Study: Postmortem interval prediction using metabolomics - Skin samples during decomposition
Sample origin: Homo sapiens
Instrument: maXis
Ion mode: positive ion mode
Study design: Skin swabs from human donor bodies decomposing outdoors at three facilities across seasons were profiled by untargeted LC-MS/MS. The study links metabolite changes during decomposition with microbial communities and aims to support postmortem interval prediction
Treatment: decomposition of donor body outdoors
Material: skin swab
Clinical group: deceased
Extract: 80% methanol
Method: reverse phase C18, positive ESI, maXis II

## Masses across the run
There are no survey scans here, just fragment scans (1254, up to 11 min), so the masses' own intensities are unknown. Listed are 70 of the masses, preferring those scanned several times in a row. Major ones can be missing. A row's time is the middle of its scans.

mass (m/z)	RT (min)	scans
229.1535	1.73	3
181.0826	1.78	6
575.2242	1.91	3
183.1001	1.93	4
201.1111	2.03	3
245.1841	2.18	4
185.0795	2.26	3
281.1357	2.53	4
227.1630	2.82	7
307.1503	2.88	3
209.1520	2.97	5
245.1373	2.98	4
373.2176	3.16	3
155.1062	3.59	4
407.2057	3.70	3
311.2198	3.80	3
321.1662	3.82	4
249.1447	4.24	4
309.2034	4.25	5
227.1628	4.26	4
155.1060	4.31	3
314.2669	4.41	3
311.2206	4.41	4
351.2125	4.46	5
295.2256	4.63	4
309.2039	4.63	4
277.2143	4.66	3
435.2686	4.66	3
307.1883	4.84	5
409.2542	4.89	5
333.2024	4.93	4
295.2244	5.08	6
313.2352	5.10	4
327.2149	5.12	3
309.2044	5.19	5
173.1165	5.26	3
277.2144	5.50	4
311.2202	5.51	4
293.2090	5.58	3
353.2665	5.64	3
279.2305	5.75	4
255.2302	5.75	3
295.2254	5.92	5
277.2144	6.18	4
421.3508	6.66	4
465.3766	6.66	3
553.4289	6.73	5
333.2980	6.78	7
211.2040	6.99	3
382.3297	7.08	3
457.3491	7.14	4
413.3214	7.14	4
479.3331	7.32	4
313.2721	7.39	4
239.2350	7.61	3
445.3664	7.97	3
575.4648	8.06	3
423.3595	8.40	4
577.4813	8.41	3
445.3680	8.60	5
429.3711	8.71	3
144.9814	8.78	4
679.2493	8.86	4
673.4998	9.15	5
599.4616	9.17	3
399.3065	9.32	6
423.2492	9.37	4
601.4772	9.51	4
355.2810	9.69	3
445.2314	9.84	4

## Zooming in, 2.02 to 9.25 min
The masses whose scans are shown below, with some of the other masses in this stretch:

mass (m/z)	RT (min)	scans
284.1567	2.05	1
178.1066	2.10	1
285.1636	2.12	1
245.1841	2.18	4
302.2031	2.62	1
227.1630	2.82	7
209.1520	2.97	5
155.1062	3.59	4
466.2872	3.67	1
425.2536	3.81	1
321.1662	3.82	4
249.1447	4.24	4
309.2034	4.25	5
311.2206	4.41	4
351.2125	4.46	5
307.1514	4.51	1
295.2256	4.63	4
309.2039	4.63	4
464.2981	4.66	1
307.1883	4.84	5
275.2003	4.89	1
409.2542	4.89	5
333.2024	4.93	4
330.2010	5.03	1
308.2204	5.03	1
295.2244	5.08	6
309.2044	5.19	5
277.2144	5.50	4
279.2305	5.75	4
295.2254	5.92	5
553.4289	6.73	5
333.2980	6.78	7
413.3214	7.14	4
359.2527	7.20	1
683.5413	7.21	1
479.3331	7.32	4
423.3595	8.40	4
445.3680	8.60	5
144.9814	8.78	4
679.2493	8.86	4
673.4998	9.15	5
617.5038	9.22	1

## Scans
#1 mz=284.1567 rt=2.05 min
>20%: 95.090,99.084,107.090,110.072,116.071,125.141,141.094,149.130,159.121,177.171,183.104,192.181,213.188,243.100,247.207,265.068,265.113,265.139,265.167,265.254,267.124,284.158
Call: Low-mass fragments fit 116.071 C5H10NO2+.

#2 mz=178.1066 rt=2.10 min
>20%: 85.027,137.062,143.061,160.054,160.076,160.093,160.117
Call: Ion formula probably C7H16NO4+.

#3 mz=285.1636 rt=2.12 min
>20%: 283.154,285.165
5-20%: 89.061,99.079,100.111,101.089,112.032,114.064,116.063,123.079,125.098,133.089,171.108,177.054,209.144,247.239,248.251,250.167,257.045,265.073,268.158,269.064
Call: Low-mass fragments fit 100.111 C6H14N+, 89.061 C4H9O2+. Often a marker: 89.061 (polyethylene glycol unit); isomers are possible.

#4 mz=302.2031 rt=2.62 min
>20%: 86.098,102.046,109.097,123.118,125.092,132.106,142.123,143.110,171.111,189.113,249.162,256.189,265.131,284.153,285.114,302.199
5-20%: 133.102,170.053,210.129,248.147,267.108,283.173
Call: Low-mass fragments fit 123.118 C9H15+, 86.098 C5H12N+. Often a marker: 86.098 (leucine or isoleucine immonium); isomers are possible.

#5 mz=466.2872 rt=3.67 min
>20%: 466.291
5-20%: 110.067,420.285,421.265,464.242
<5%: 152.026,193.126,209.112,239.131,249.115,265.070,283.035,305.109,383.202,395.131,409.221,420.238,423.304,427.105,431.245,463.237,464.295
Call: Mass differences fit CH3NO to 421.265, CH2O2 to 420.285.

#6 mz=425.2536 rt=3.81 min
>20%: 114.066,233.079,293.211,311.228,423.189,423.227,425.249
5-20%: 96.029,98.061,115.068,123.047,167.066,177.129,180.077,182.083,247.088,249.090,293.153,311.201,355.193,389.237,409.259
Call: Mass differences fit 2 H2O to 389.237, C5H8O4 to 293.211.

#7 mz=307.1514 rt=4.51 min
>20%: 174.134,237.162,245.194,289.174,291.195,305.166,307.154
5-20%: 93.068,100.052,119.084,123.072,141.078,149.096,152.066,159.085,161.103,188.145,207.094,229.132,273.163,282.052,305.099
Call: Ion formula probably C17H23O5+. This spectrum alone may not be enough to confirm it.

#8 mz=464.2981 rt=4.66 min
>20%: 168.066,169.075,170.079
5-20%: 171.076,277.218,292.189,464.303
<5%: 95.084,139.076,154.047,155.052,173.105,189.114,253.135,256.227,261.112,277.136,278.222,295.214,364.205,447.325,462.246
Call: Ion formula probably C26H42NO6+.

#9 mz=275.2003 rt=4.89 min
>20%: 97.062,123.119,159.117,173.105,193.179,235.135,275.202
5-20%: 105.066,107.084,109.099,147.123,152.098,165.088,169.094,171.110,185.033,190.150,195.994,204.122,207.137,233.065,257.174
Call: [M+H]+ of C18H26O2; best candidate, uncertain: Empenthrin, C#CC(OC(=O)C1C(C=C(C)C)C1(C)C)C(C)=CCC. Some main peaks are unassigned, so the spectrum may be mixed.

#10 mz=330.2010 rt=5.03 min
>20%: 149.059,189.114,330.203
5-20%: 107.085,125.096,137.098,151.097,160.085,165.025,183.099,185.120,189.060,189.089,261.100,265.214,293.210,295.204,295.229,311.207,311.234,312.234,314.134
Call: Low-mass fragments fit 137.098 C9H13O+.

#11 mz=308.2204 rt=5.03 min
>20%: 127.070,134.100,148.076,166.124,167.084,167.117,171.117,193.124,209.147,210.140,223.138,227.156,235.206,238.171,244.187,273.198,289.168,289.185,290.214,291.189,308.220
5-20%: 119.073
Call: Ion formula probably C18H30NO3+. This spectrum alone may not be enough to confirm it.

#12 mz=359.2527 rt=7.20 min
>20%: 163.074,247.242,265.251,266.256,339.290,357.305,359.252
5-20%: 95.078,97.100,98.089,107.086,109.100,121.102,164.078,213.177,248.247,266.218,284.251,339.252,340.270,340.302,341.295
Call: Ion formula probably C21H36NaO3+. This ion alone may not settle the call.

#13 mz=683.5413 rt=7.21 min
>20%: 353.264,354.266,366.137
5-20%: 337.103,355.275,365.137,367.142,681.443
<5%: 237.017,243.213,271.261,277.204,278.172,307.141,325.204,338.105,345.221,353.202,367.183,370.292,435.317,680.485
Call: Ion formula probably C38H76NaO8+. This ion alone may not settle the call.

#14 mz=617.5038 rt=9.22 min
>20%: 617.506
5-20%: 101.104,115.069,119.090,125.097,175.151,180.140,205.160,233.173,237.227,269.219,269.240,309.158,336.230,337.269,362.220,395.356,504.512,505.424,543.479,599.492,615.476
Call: Ion formula probably C34H69N2O7+. This ion alone may not settle the call.
Peak formulas, by exact mass: 125.097 = C8H13O+ | 180.140 = C11H18NO+ | 205.160 = C14H21O+ | 233.173 = C12H25O4+ | 337.269 = C16H37N2O5+ | 362.220 = C17H32NO7+ | 395.356 = C25H47O3+ | 543.479 = C31H63N2O5+ loss of C3H6O2 | 617.506 = C34H69N2O7+ (precursor)

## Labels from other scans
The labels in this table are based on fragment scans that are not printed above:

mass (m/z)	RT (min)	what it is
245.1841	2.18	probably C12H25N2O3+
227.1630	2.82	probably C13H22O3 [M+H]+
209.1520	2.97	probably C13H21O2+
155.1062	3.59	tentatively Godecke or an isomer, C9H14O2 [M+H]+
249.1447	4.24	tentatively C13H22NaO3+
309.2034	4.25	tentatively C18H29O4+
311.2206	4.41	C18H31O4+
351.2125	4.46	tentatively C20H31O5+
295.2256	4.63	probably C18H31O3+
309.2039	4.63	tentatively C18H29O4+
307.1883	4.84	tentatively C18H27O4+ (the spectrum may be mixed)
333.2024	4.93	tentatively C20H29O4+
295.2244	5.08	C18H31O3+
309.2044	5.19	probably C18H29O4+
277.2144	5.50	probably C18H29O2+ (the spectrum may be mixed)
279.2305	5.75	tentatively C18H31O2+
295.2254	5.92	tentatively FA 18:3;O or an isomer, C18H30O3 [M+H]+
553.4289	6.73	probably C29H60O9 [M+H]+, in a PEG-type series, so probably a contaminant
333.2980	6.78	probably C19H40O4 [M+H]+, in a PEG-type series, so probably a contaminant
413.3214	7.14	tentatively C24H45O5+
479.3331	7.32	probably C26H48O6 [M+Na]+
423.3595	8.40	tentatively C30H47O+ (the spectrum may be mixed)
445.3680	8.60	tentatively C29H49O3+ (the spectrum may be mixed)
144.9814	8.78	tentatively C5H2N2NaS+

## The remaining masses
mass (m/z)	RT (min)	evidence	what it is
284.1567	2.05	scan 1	unlabelled
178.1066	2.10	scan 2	tentatively C7H16NO4+
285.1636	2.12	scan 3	unlabelled
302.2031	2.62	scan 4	unlabelled
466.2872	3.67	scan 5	unlabelled
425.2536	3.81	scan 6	unlabelled
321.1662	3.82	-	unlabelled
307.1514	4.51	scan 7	tentatively C17H23O5+
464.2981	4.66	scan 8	tentatively C26H42NO6+
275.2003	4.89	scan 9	tentatively Empenthrin, C18H26O2 [M+H]+ (the spectrum may be mixed)
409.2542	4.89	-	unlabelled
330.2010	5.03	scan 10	unlabelled
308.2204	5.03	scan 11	tentatively C18H30NO3+
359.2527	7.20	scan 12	tentatively C21H36NaO3+
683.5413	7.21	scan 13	tentatively C38H76NaO8+
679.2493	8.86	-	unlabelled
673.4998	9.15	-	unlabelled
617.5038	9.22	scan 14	tentatively C34H69N2O7+